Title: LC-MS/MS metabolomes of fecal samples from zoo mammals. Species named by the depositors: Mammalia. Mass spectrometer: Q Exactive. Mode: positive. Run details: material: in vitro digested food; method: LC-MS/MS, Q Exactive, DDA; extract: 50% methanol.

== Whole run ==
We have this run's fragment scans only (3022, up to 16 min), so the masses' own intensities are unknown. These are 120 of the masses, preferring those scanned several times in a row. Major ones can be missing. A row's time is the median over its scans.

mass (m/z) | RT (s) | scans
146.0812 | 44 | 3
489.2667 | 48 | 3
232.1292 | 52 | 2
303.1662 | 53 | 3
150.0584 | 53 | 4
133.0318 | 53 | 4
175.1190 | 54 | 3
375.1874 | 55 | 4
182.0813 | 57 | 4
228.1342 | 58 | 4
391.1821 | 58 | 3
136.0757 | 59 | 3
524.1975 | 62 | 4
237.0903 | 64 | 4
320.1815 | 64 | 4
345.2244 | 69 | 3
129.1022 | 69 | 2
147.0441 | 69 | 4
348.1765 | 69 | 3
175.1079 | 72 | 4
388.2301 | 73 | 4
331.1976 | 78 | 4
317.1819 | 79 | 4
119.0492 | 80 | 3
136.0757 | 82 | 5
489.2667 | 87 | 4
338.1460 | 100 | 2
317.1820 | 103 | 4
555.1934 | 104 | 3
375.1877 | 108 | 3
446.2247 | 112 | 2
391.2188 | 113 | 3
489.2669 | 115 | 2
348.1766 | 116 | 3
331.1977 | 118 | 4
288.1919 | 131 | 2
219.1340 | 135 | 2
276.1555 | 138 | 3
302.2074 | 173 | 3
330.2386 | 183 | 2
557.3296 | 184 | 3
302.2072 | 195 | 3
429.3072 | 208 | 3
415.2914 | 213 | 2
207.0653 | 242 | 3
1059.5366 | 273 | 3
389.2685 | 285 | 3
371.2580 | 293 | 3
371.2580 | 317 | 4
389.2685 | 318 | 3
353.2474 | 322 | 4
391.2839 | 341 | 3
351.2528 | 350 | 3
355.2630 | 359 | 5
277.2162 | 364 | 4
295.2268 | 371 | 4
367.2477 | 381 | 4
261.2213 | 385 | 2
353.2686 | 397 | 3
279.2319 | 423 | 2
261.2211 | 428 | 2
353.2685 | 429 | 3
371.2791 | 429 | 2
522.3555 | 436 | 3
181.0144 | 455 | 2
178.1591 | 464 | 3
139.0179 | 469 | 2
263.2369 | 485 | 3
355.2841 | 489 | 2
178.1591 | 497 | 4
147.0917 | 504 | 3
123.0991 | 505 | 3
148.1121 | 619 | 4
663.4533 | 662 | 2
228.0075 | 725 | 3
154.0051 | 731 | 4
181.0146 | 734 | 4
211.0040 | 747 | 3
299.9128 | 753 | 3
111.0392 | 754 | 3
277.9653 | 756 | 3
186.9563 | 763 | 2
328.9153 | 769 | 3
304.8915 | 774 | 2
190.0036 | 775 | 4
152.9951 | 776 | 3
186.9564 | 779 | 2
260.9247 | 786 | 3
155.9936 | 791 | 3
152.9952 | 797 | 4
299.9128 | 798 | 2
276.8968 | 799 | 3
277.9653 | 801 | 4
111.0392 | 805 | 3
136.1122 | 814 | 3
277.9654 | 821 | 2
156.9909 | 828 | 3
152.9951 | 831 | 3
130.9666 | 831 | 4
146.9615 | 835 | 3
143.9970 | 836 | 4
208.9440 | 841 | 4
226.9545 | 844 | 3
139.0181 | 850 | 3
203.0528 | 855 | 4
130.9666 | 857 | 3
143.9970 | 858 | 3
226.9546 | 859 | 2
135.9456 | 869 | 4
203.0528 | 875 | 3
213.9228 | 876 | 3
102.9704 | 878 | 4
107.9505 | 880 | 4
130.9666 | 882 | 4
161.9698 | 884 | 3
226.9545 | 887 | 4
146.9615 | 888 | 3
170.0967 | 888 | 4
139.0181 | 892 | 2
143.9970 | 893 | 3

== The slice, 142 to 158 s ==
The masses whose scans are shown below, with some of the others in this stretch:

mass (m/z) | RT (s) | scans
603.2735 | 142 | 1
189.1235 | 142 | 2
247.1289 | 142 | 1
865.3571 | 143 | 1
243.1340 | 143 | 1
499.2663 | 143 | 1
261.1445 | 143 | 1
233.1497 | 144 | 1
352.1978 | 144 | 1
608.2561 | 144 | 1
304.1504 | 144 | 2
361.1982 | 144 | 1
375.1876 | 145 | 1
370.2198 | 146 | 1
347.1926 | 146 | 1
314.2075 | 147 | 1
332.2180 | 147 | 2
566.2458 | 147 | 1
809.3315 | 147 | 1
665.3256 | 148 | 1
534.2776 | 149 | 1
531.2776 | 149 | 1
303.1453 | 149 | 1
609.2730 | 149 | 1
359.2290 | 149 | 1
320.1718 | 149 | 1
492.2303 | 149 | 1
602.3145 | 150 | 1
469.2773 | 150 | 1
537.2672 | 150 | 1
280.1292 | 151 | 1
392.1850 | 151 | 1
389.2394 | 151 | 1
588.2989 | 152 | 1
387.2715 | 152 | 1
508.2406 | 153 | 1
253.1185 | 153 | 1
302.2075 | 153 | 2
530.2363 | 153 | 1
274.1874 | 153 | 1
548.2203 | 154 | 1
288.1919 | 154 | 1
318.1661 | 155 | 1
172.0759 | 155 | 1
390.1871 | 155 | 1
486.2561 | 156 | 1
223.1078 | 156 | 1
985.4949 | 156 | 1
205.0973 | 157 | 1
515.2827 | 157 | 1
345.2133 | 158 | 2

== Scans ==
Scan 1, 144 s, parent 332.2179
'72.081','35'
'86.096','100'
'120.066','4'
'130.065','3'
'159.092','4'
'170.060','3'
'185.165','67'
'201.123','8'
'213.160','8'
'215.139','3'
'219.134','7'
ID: Ion C15H30N3O5+, likely [M+H]+ of C15H29N3O5; structure open. Confidence 0.98.
Assigned peaks: m/z 72.081 C4H10N+ | m/z 86.096 C5H12N+ | m/z 120.066 C4H10NO3+ | m/z 159.092 C10H11N2+ | m/z 185.165 C10H21N2O+ | m/z 201.123 C9H17N2O3+ | m/z 213.160 C11H21N2O2+ | m/z 219.134 C9H19N2O4+

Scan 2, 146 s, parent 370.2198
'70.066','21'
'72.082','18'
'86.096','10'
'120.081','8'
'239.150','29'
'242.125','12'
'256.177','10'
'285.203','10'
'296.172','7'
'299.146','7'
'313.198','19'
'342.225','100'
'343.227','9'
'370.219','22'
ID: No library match. Formula: undetermined. Precursor loses CO to 342.225. Small ions: 120.081 C8H10N+, 86.096 C5H12N+.

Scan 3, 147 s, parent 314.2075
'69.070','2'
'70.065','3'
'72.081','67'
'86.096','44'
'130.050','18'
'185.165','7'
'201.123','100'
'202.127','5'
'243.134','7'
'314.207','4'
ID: Ion formula C15H28N3O4+; adduct and structure open. Confidence 0.99.
Assigned peaks: m/z 72.081 C4H10N+ | m/z 86.096 C5H12N+ | m/z 130.050 C5H8NO3+ | m/z 185.165 C10H21N2O+ | m/z 201.123 C9H17N2O3+ | m/z 243.134 C11H19N2O4+ loss of C4H9N | m/z 314.207 C15H28N3O4+ (precursor)

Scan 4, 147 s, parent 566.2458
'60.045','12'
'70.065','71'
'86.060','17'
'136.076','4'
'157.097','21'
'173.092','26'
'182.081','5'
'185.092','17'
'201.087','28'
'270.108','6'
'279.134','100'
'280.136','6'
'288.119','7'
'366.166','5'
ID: Ion formula probably C25H36N5O10+. Confidence 0.79.
Assigned peaks: m/z 60.045 C2H6NO+ | m/z 70.065 C4H8N+ | m/z 86.060 C4H8NO+ | m/z 157.097 C7H13N2O2+ | m/z 173.092 C7H13N2O3+ | m/z 182.081 C9H12NO3+ | m/z 185.092 C8H13N2O3+ | m/z 201.087 C8H13N2O4+ | m/z 270.108 C11H16N3O5+ | m/z 279.134 C14H19N2O4+ | m/z 288.119 C11H18N3O6+ | m/z 366.166 C17H24N3O6+

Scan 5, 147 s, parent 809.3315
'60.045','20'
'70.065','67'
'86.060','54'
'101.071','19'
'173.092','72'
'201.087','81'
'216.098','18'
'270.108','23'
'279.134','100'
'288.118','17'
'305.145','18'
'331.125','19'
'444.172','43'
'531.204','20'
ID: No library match. Formula: undetermined. Small ions: 173.092 C7H13N2O3+, 101.071 C4H9N2O+, 86.060 C4H8NO+, 70.065 C4H8N+, 60.045 C2H6NO+. Often a marker: 70.065 (proline immonium); isomers are possible.

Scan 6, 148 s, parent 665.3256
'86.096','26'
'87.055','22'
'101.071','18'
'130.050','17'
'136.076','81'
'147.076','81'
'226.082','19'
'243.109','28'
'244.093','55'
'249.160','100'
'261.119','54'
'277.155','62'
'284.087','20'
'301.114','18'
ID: Ion formula probably C29H45N8O10+. Confidence 0.55.
Assigned peaks: m/z 86.096 C5H12N+ | m/z 87.055 C3H7N2O+ | m/z 101.071 C4H9N2O+ | m/z 130.050 C5H8NO3+ | m/z 136.076 C8H10NO+ | m/z 147.076 C5H11N2O3+ | m/z 226.082 C9H12N3O4+ | m/z 243.109 C9H15N4O4+ | m/z 244.093 C9H14N3O5+ | m/z 249.160 C14H21N2O2+ | m/z 261.119 C9H17N4O5+ | m/z 277.155 C15H21N2O3+ | m/z 284.087 C11H14N3O6+ | m/z 301.114 C11H17N4O6+

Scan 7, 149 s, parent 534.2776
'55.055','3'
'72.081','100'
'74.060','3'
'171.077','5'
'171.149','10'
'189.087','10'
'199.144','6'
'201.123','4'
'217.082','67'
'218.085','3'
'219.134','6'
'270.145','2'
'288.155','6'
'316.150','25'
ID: Ion formula probably C22H40N5O10+. Confidence 0.57.
Assigned peaks: m/z 72.081 C4H10N+ | m/z 171.077 C7H11N2O3+ | m/z 171.149 C9H19N2O+ | m/z 189.087 C7H13N2O4+ | m/z 199.144 C10H19N2O2+ | m/z 217.082 C8H13N2O5+ | m/z 219.134 C9H19N2O4+ | m/z 288.155 C12H22N3O5+ | m/z 316.150 C13H22N3O6+

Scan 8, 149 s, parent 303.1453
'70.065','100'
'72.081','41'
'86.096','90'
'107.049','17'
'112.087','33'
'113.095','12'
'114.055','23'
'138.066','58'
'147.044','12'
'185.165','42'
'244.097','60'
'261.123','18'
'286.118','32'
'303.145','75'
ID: Ion formula probably C15H19N4O3+. Confidence 0.53.
Assigned peaks: m/z 70.065 C4H8N+ | m/z 72.081 C4H10N+ | m/z 86.096 C5H12N+ | m/z 107.049 C7H7O+ | m/z 112.087 C5H10N3+ | m/z 114.055 C5H8NO2+ | m/z 138.066 C6H8N3O+ | m/z 147.044 C9H7O2+ | m/z 244.097 C14H14NO3+ loss of CH5N3 | m/z 261.123 C14H17N2O3+ loss of CH2N2 | m/z 286.118 C15H16N3O3+ loss of NH3 | m/z 303.145 C15H19N4O3+ (precursor)

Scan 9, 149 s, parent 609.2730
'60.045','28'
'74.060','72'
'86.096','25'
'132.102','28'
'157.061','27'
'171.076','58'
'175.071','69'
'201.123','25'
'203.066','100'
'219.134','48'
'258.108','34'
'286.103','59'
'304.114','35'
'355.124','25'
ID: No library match. Formula: undetermined. Small ions: 171.076 C7H11N2O3+, 157.061 C6H9N2O3+, 132.102 C6H14NO2+, 86.096 C5H12N+, 74.060 C3H8NO+, 60.045 C2H6NO+. Often a marker: 86.096 (leucine or isoleucine immonium); isomers are possible.

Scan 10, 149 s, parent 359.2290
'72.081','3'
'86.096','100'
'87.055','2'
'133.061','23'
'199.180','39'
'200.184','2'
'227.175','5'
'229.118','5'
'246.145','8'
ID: Tentatively Ile-Leu-Asn, CCC(C)C(N)C(=O)NC(CC(C)C)C(=O)NC(CC(N)=O)C(=O)O or a related isomer (C16H30N4O5, [M+H]+). Confidence 0.51. Likely class: Polypeptides.
Assigned peaks: m/z 86.096 C5H12N+ | m/z 133.061 C4H9N2O3+ | m/z 199.180 C11H23N2O+ | m/z 227.175 C12H23N2O2+ | m/z 229.118 C10H17N2O4+ | m/z 246.145 C10H20N3O4+
Candidates for C16H30N4O5 [M+H]+, with the chance of each: Ile-Leu-Asn, CCC(C)C(N)C(=O)NC(CC(C)C)C(=O)NC(CC(N)=O)C(=O)O (11%) | Leu-Leu-Asn, CC(C)CC(N)C(=O)NC(CC(C)C)C(=O)NC(CC(N)=O)C(=O)O (6%) | Leu-Ile-Asn, CCC(C)C(NC(=O)C(N)CC(C)C)C(=O)NC(CC(N)=O)C(=O)O (5%) | Ile-Ile-Asn, CCC(C)C(N)C(=O)NC(C(=O)NC(CC(N)=O)C(=O)O)C(C)CC (5%) | none of these (73%)

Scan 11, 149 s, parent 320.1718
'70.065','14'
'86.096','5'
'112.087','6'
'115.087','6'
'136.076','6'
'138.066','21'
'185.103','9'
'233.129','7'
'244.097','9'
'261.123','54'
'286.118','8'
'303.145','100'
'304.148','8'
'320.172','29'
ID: Ion C15H22N5O3+, likely [M+H]+ of C15H21N5O3; structure open. Confidence 0.80.
Assigned peaks: m/z 70.065 C4H8N+ | m/z 86.096 C5H12N+ | m/z 112.087 C5H10N3+ | m/z 115.087 C5H11N2O+ | m/z 136.076 C8H10NO+ | m/z 138.066 C6H8N3O+ | m/z 185.103 C7H13N4O2+ | m/z 233.129 C13H17N2O2+ loss of C2H5N3O | m/z 261.123 C14H17N2O3+ loss of CH5N3 | m/z 303.145 C15H19N4O3+ loss of NH3 | m/z 320.172 C15H22N5O3+ (precursor)

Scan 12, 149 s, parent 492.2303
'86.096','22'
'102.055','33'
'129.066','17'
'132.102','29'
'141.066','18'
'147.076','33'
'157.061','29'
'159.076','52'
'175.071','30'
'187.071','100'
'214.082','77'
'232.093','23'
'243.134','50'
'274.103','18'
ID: Ion C19H34N5O10+, likely [M+H]+ of C19H33N5O10; structure open. Confidence 0.98.
Assigned peaks: m/z 86.096 C5H12N+ | m/z 102.055 C4H8NO2+ | m/z 129.066 C5H9N2O2+ | m/z 132.102 C6H14NO2+ | m/z 141.066 C6H9N2O2+ | m/z 147.076 C5H11N2O3+ | m/z 157.061 C6H9N2O3+ | m/z 159.076 C6H11N2O3+ | m/z 175.071 C6H11N2O4+ | m/z 187.071 C7H11N2O4+ | m/z 214.082 C8H12N3O4+ | m/z 232.093 C8H14N3O5+ | m/z 243.134 C11H19N2O4+ | m/z 274.103 C10H16N3O6+
Candidates for C19H33N5O10 [M+H]+, with the chance of each: CC(C)CC(NC(=O)C(CCC(=O)O)NC(=O)CNC(=O)C(CO)NC(=O)C(N)CO)C(=O)O (in silico) (12%) | none of these (88%)

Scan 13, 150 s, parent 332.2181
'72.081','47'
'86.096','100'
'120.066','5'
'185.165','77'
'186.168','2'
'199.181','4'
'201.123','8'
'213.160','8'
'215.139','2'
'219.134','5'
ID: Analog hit: H-Leu-Ile-OH | CCC(C)C(NC(=O)C(N)CC(C)C)C(=O)O | [M+H]+ | delta +87.0320 | +C3H5NO2. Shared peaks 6, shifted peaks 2. That gives C15H29N3O5 ([M+H]+). The formula is firmer than the structure.
Assigned peaks: m/z 72.081 C4H10N+ | m/z 86.096 C5H12N+ | m/z 185.165 C10H21N2O+ | m/z 199.181 C11H23N2O+ | m/z 219.134 C9H19N2O4+

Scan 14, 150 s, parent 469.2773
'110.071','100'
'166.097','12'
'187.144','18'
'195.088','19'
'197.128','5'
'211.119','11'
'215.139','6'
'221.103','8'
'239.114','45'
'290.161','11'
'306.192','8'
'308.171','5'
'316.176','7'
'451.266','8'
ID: Ion C21H37N6O6+, likely [M+H]+ of C21H36N6O6; structure open. Confidence 0.99.
Assigned peaks: m/z 110.071 C5H8N3+ | m/z 166.097 C8H12N3O+ | m/z 187.144 C9H19N2O2+ | m/z 195.088 C8H11N4O2+ | m/z 197.128 C10H17N2O2+ | m/z 211.119 C9H15N4O2+ | m/z 215.139 C10H19N2O3+ | m/z 221.103 C10H13N4O2+ | m/z 239.114 C10H15N4O3+ | m/z 308.171 C14H22N5O3+ | m/z 316.176 C15H26NO6+ | m/z 451.266 C21H35N6O5+ loss of H2O
Candidates for C21H36N6O6 [M+H]+, with the chance of each: CC(C)CC(NC(=O)C(NC(=O)C(N)Cc1cnc[nH]1)C(C)O)C(=O)NC(C(=O)O)C(C)C (in silico) (14%) | CCC(C)C(NC(=O)C(NC(=O)C(N)Cc1cnc[nH]1)C(C)O)C(=O)NC(C(=O)O)C(C)C (in silico) (6%) | none of these (80%)

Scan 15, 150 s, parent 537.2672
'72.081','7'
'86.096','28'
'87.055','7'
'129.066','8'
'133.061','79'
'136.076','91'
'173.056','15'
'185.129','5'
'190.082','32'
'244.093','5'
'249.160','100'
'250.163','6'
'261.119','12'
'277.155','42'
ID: Ion formula probably C24H37N6O8+. Confidence 0.79.
Assigned peaks: m/z 72.081 C4H10N+ | m/z 86.096 C5H12N+ | m/z 87.055 C3H7N2O+ | m/z 129.066 C5H9N2O2+ | m/z 133.061 C4H9N2O3+ | m/z 136.076 C8H10NO+ | m/z 173.056 C6H9N2O4+ | m/z 185.129 C9H17N2O2+ | m/z 190.082 C6H12N3O4+ | m/z 244.093 C9H14N3O5+ | m/z 249.160 C14H21N2O2+ | m/z 261.119 C9H17N4O5+ | m/z 277.155 C15H21N2O3+

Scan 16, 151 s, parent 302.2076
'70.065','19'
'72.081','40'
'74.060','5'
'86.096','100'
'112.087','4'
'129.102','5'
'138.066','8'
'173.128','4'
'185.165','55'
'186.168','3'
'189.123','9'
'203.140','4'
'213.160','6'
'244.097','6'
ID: Tentatively Ile-Val-Ala, CCC(C)C(N)C(=O)NC(C(=O)NC(C)C(=O)O)C(C)C or a related isomer (C14H27N3O4, [M+H]+). Confidence 0.51.
Assigned peaks: m/z 70.065 C4H8N+ | m/z 72.081 C4H10N+ | m/z 74.060 C3H8NO+ | m/z 86.096 C5H12N+ | m/z 129.102 C6H13N2O+ | m/z 138.066 C6H8N3O+ | m/z 185.165 C10H21N2O+ | m/z 189.123 C8H17N2O3+ | m/z 213.160 C11H21N2O2+ loss of C3H7NO2
Candidates for C14H27N3O4 [M+H]+, with the chance of each: Ile-Val-Ala, CCC(C)C(N)C(=O)NC(C(=O)NC(C)C(=O)O)C(C)C (24%) | Val-Ile-Ala, CCC(C)C(NC(=O)C(N)C(C)C)C(=O)NC(C)C(=O)O (4%) | Leu-Val-Ala, CC(C)CC(N)C(=O)NC(C(=O)NC(C)C(=O)O)C(C)C (3%) | none of these (69%)

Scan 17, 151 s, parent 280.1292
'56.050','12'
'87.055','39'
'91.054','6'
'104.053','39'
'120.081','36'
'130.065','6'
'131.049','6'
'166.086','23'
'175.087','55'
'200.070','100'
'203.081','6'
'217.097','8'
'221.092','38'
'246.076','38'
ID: Putatively asparaginyl-phenylalanine (C13H17N3O4, [M+H]+): c1ccccc1CC(NC(=O)C(N)CC(N)=O)C(=O)O.
Assigned peaks: m/z 87.055 C3H7N2O+ | m/z 91.054 C7H7+ benzyl/tropylium | m/z 120.081 C8H10N+ phenylalanine immonium | m/z 130.065 C9H8N+ | m/z 131.049 C9H7O+ | m/z 166.086 C9H12NO2+ | m/z 175.087 C10H11N2O+ | m/z 200.070 C12H10NO2+ | m/z 203.081 C11H11N2O2+ loss of C2H7NO2 | m/z 217.097 C12H13N2O2+ loss of CH5NO2 | m/z 221.092 C11H13N2O3+ loss of C2H5NO

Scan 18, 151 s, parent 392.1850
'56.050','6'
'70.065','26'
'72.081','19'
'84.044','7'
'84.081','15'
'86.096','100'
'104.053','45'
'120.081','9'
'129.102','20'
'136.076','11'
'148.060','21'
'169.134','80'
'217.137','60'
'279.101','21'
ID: Tentatively Leu-Met-Glu, CSCCC(NC(=O)C(N)CC(C)C)C(=O)NC(CCC(=O)O)C(=O)O or a related isomer (C16H29N3O6S, [M+H]+). Confidence 0.51.
Assigned peaks: m/z 56.050 C3H6N+ | m/z 70.065 C4H8N+ | m/z 72.081 C4H10N+ | m/z 84.044 C4H6NO+ | m/z 84.081 C5H10N+ | m/z 86.096 C5H12N+ | m/z 104.053 C4H10NS+ | m/z 120.081 C8H10N+ | m/z 129.102 C6H13N2O+ | m/z 136.076 C8H10NO+ | m/z 148.060 C5H10NO4+ | m/z 169.134 C9H17N2O+ | m/z 217.137 C10H21N2OS+ | m/z 279.101 C10H19N2O5S+
Candidates for C16H29N3O6S [M+H]+, with the chance of each: Leu-Met-Glu, CSCCC(NC(=O)C(N)CC(C)C)C(=O)NC(CCC(=O)O)C(=O)O (13%) | none of these (87%)

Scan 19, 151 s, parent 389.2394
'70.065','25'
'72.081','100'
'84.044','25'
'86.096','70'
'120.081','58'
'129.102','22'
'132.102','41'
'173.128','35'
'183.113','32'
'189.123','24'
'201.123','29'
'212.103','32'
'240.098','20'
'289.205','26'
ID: Ion C17H33N4O6+, likely [M+H]+ of C17H32N4O6; structure open. Confidence 0.88. Likely class: Polypeptides. A better scan would help confirm this.
Assigned peaks: m/z 70.065 C4H8N+ | m/z 72.081 C4H10N+ | m/z 84.044 C4H6NO+ | m/z 86.096 C5H12N+ | m/z 120.081 C8H10N+ | m/z 129.102 C6H13N2O+ | m/z 132.102 C6H14NO2+ | m/z 173.128 C8H17N2O2+ | m/z 183.113 C9H15N2O2+ | m/z 189.123 C8H17N2O3+ | m/z 201.123 C9H17N2O3+ | m/z 212.103 C9H14N3O3+

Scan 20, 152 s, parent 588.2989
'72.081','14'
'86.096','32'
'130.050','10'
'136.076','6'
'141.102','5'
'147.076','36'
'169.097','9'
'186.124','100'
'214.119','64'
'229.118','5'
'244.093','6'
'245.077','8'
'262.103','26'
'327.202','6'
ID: Ion formula probably C24H42N7O10+. Confidence 0.57.
Assigned peaks: m/z 72.081 C4H10N+ | m/z 86.096 C5H12N+ | m/z 130.050 C5H8NO3+ | m/z 136.076 C8H10NO+ | m/z 141.102 C7H13N2O+ | m/z 147.076 C5H11N2O3+ | m/z 169.097 C8H13N2O2+ | m/z 186.124 C8H16N3O2+ | m/z 214.119 C9H16N3O3+ | m/z 229.118 C10H17N2O4+ | m/z 244.093 C9H14N3O5+ | m/z 245.077 C9H13N2O6+ | m/z 262.103 C9H16N3O6+

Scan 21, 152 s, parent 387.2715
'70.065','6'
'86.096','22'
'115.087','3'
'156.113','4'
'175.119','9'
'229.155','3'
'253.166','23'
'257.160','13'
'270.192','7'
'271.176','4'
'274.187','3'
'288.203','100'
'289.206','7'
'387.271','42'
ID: Ion C17H35N6O4+, likely [M+H]+ of C17H34N6O4; structure open. Confidence 0.99.
Assigned peaks: m/z 70.065 C4H8N+ | m/z 86.096 C5H12N+ | m/z 175.119 C6H15N4O2+ | m/z 253.166 C12H21N4O2+ | m/z 257.160 C11H21N4O3+ | m/z 270.192 C12H24N5O2+ | m/z 271.176 C12H23N4O3+ | m/z 288.203 C12H26N5O3+ loss of C5H9NO | m/z 387.271 C17H35N6O4+ (precursor)

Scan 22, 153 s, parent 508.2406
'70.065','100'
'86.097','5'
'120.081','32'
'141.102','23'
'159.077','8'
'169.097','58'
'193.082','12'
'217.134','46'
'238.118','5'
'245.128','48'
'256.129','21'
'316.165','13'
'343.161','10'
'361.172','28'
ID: Ion C23H34N5O8+, likely [M+H]+ of C23H33N5O8; structure open. Confidence 0.77. Likely class: Polypeptides.
Assigned peaks: m/z 70.065 C4H8N+ | m/z 86.097 C5H12N+ | m/z 120.081 C8H10N+ | m/z 141.102 C7H13N2O+ | m/z 159.077 C6H11N2O3+ | m/z 169.097 C8H13N2O2+ | m/z 193.082 C6H13N2O5+ | m/z 217.134 C13H17N2O+ | m/z 238.118 C11H16N3O3+ | m/z 245.128 C14H17N2O2+ | m/z 256.129 C11H18N3O4+ | m/z 316.165 C17H22N3O3+ | m/z 343.161 C14H23N4O6+ | m/z 361.172 C14H25N4O7+
Candidates for C23H33N5O8 [M+H]+, with the chance of each: CC(NC(=O)C(N)Cc1ccccc1)C(=O)N1CCCC1C(=O)NC(CO)C(=O)NC(CO)C(=O)O (11%) | CC(NC(=O)C(CO)NC(=O)C(Cc1ccccc1)NC(=O)C1CCCN1)C(=O)NC(CO)C(=O)O (in silico) (9%) | none of these (80%)

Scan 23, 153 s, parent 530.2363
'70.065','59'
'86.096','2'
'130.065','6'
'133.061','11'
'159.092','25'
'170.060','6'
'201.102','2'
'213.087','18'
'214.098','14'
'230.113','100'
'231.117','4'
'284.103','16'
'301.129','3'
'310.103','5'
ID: Ion C24H32N7O7+, likely [M+H]+ of C24H31N7O7; structure open. Confidence 1.00.
Assigned peaks: m/z 70.065 C4H8N+ | m/z 130.065 C9H8N+ | m/z 133.061 C4H9N2O3+ | m/z 159.092 C10H11N2+ | m/z 170.060 C11H8NO+ | m/z 213.087 C9H13N2O4+ | m/z 214.098 C12H12N3O+ | m/z 230.113 C9H16N3O4+ | m/z 284.103 C15H14N3O3+ | m/z 310.103 C13H16N3O6+
Candidates for C24H31N7O7 [M+H]+, with the chance of each: NC(=O)CC(NC(=O)C1CCCN1C(=O)C(CC(N)=O)NC(=O)C(N)Cc1c[nH]c2ccccc12)C(=O)O (in silico) (24%) | none of these (76%)

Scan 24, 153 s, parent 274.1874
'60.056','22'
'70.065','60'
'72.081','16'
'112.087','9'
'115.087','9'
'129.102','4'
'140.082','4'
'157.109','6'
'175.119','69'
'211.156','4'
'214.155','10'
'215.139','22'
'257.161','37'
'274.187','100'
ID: Ion C11H24N5O3+, likely [M+H]+ of C11H23N5O3; structure open. Confidence 0.97.
Assigned peaks: m/z 70.065 C4H8N+ | m/z 72.081 C4H10N+ | m/z 112.087 C5H10N3+ | m/z 115.087 C5H11N2O+ | m/z 129.102 C6H13N2O+ | m/z 140.082 C6H10N3O+ | m/z 157.109 C6H13N4O+ | m/z 175.119 C6H15N4O2+ loss of C5H9NO | m/z 211.156 C10H19N4O+ loss of CH5NO2 | m/z 214.155 C10H20N3O2+ loss of CH4N2O | m/z 215.139 C10H19N2O3+ loss of CH5N3 | m/z 257.161 C11H21N4O3+ loss of NH3 | m/z 274.187 C11H24N5O3+ (precursor)
Candidates for C11H23N5O3 [M+H]+, with the chance of each: Arg-Val, CC(C)C(NC(=O)C(N)CCCNC(=N)N)C(=O)O (10%) | none of these (90%)

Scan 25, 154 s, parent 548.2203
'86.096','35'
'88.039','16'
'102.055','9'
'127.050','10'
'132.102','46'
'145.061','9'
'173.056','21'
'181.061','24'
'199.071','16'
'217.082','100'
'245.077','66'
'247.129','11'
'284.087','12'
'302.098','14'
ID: Ion formula probably C21H34N5O12+. Confidence 0.78.
Assigned peaks: m/z 86.096 C5H12N+ | m/z 88.039 C3H6NO2+ | m/z 102.055 C4H8NO2+ | m/z 127.050 C5H7N2O2+ | m/z 132.102 C6H14NO2+ | m/z 145.061 C5H9N2O3+ | m/z 173.056 C6H9N2O4+ | m/z 181.061 C8H9N2O3+ | m/z 199.071 C8H11N2O4+ | m/z 217.082 C8H13N2O5+ | m/z 245.077 C9H13N2O6+ | m/z 247.129 C10H19N2O5+ | m/z 284.087 C11H14N3O6+ | m/z 302.098 C11H16N3O7+
Candidates for C21H33N5O12 [M+H]+, with the chance of each: CC(C)CC(N)C(=O)NC(CC(=O)O)C(=O)NC(CCC(=O)O)C(=O)NCC(=O)NC(CC(=O)O)C(=O)O (21%) | CC(C)CC(NC(=O)CNC(=O)C(CCC(=O)O)NC(=O)C(N)CC(=O)O)C(=O)NC(CC(=O)O)C(=O)O (in silico) (5%) | none of these (74%)

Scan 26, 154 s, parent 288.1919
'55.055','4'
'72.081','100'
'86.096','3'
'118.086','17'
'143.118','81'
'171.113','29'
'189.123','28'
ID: Tentatively Val-Ala-Val, CC(NC(=O)C(N)C(C)C)C(=O)NC(C(=O)O)C(C)C or a related isomer (C13H25N3O4, [M+H]+). Confidence 0.53.
Assigned peaks: m/z 72.081 C4H10N+ | m/z 118.086 C5H12NO2+ | m/z 143.118 C7H15N2O+ | m/z 171.113 C8H15N2O2+ | m/z 189.123 C8H17N2O3+ loss of C5H9NO

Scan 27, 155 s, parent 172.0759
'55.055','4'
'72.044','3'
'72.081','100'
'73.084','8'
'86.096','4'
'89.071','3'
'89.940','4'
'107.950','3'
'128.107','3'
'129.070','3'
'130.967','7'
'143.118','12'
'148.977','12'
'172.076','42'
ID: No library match. Formula candidates: C11H10NO+, score 0.82.

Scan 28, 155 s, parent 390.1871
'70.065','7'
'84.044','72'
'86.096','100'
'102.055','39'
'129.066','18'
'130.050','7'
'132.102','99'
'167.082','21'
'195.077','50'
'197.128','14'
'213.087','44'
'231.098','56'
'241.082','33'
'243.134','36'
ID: Tentatively Glu-Glu-Leu, CC(C)CC(NC(=O)C(CCC(=O)O)NC(=O)C(N)CCC(=O)O)C(=O)O or a related isomer (C16H27N3O8, [M+H]+). Confidence 0.52. Likely class: Polypeptides.
Assigned peaks: m/z 70.065 C4H8N+ | m/z 84.044 C4H6NO+ | m/z 86.096 C5H12N+ | m/z 102.055 C4H8NO2+ | m/z 129.066 C5H9N2O2+ | m/z 130.050 C5H8NO3+ | m/z 132.102 C6H14NO2+ | m/z 167.082 C8H11N2O2+ | m/z 195.077 C9H11N2O3+ | m/z 197.128 C10H17N2O2+ | m/z 213.087 C9H13N2O4+ | m/z 231.098 C9H15N2O5+ | m/z 241.082 C10H13N2O5+ | m/z 243.134 C11H19N2O4+
Candidates for C16H27N3O8 [M+H]+, with the chance of each: Glu-Glu-Leu, CC(C)CC(NC(=O)C(CCC(=O)O)NC(=O)C(N)CCC(=O)O)C(=O)O (34%) | Glu-Glu-Ile, CCC(C)C(NC(=O)C(CCC(=O)O)NC(=O)C(N)CCC(=O)O)C(=O)O (10%) | none of these (56%)

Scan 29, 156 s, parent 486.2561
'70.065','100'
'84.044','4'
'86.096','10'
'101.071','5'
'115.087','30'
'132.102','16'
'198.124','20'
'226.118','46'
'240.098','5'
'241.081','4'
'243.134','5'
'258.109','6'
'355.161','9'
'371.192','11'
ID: Ion C21H36N5O8+, likely [M+H]+ of C21H35N5O8; structure open. Confidence 0.96. Likely class: Polypeptides.
Assigned peaks: m/z 70.065 C4H8N+ | m/z 86.096 C5H12N+ | m/z 101.071 C4H9N2O+ | m/z 115.087 C5H11N2O+ | m/z 132.102 C6H14NO2+ | m/z 198.124 C9H16N3O2+ | m/z 226.118 C10H16N3O3+ | m/z 240.098 C10H14N3O4+ | m/z 241.081 C10H13N2O5+ | m/z 243.134 C11H19N2O4+ | m/z 258.109 C10H16N3O5+ | m/z 355.161 C15H23N4O6+ | m/z 371.192 C16H27N4O6+
Candidates for C21H35N5O8 [M+H]+, with the chance of each: CC(C)CC(NC(=O)C(CCC(N)=O)NC(=O)C1CCCN1)C(=O)NC(CCC(=O)O)C(=O)O (in silico) (8%) | CCC(C)C(NC(=O)C(CCC(N)=O)NC(=O)C1CCCN1)C(=O)NC(CCC(=O)O)C(=O)O (in silico) (6%) | none of these (86%)

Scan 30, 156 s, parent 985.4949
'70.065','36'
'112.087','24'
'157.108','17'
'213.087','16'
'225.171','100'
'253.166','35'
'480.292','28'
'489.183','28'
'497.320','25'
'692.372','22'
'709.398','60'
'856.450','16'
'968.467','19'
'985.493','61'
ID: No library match. Formula: undetermined. Precursor loses NH3 to 968.467, C5H7NO3 to 856.450. Small ions: 157.108 C6H13N4O+, 112.087 C5H10N3+, 70.065 C4H8N+. Often a marker: 70.065 (proline immonium); isomers are possible.

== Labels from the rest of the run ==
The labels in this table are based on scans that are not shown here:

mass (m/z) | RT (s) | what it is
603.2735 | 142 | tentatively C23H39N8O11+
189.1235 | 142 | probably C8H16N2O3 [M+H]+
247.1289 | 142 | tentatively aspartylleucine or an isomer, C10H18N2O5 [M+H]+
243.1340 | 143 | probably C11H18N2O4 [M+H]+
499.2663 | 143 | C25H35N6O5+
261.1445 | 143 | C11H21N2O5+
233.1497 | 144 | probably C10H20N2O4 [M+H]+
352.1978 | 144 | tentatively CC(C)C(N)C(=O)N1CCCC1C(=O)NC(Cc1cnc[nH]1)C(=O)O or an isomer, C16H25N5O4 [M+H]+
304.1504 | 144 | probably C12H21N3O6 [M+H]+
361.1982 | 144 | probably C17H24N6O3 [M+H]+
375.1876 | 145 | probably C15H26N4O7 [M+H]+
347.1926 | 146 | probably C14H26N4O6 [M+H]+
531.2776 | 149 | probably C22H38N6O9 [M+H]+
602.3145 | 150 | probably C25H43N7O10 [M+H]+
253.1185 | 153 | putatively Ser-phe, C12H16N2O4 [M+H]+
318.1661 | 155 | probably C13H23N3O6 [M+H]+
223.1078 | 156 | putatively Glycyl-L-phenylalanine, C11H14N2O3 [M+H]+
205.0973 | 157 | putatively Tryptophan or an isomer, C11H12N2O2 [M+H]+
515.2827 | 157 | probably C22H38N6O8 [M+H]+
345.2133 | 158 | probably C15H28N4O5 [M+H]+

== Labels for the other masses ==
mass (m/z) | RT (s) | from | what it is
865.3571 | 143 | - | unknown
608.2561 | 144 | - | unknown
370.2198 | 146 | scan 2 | unknown
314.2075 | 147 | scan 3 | C15H28N3O4+
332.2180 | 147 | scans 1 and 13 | probably C15H29N3O5 [M+H]+
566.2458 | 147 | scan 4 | tentatively C25H36N5O10+
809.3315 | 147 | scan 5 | unknown
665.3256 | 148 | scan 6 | tentatively C29H45N8O10+
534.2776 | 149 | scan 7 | tentatively C22H40N5O10+
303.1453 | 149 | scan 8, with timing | probably [M+H-NH3]+ of the molecule that gives 320.1718 (C15H21N5O3)
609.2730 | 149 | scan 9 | unknown
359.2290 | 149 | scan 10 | tentatively Ile-Leu-Asn or an isomer, C16H30N4O5 [M+H]+
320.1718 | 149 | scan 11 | probably C15H21N5O3 [M+H]+
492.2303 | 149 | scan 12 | probably C19H33N5O10 [M+H]+
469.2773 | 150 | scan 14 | probably C21H36N6O6 [M+H]+
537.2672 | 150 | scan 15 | tentatively C24H37N6O8+
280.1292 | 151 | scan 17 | putatively asparaginyl-phenylalanine, C13H17N3O4 [M+H]+
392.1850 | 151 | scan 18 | tentatively Leu-Met-Glu or an isomer, C16H29N3O6S [M+H]+
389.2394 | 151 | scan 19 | probably C17H32N4O6 [M+H]+
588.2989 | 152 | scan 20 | tentatively C24H42N7O10+
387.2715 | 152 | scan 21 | probably C17H34N6O4 [M+H]+
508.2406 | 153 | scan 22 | probably C23H33N5O8 [M+H]+
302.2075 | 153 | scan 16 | tentatively Ile-Val-Ala or an isomer, C14H27N3O4 [M+H]+
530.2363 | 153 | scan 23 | probably C24H31N7O7 [M+H]+
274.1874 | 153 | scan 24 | probably C11H23N5O3 [M+H]+
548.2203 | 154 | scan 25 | tentatively C21H34N5O12+
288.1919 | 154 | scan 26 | tentatively Val-Ala-Val or an isomer, C13H25N3O4 [M+H]+
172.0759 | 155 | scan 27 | unknown
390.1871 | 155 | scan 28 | tentatively Glu-Glu-Leu or an isomer, C16H27N3O8 [M+H]+
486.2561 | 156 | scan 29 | probably C21H35N5O8 [M+H]+
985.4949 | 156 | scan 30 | unknown

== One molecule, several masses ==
- At 149 s, 2 masses probably come from one molecule, C15H21N5O3: 320.1718 [M+H]+ and 303.1453 [M+H-NH3]+.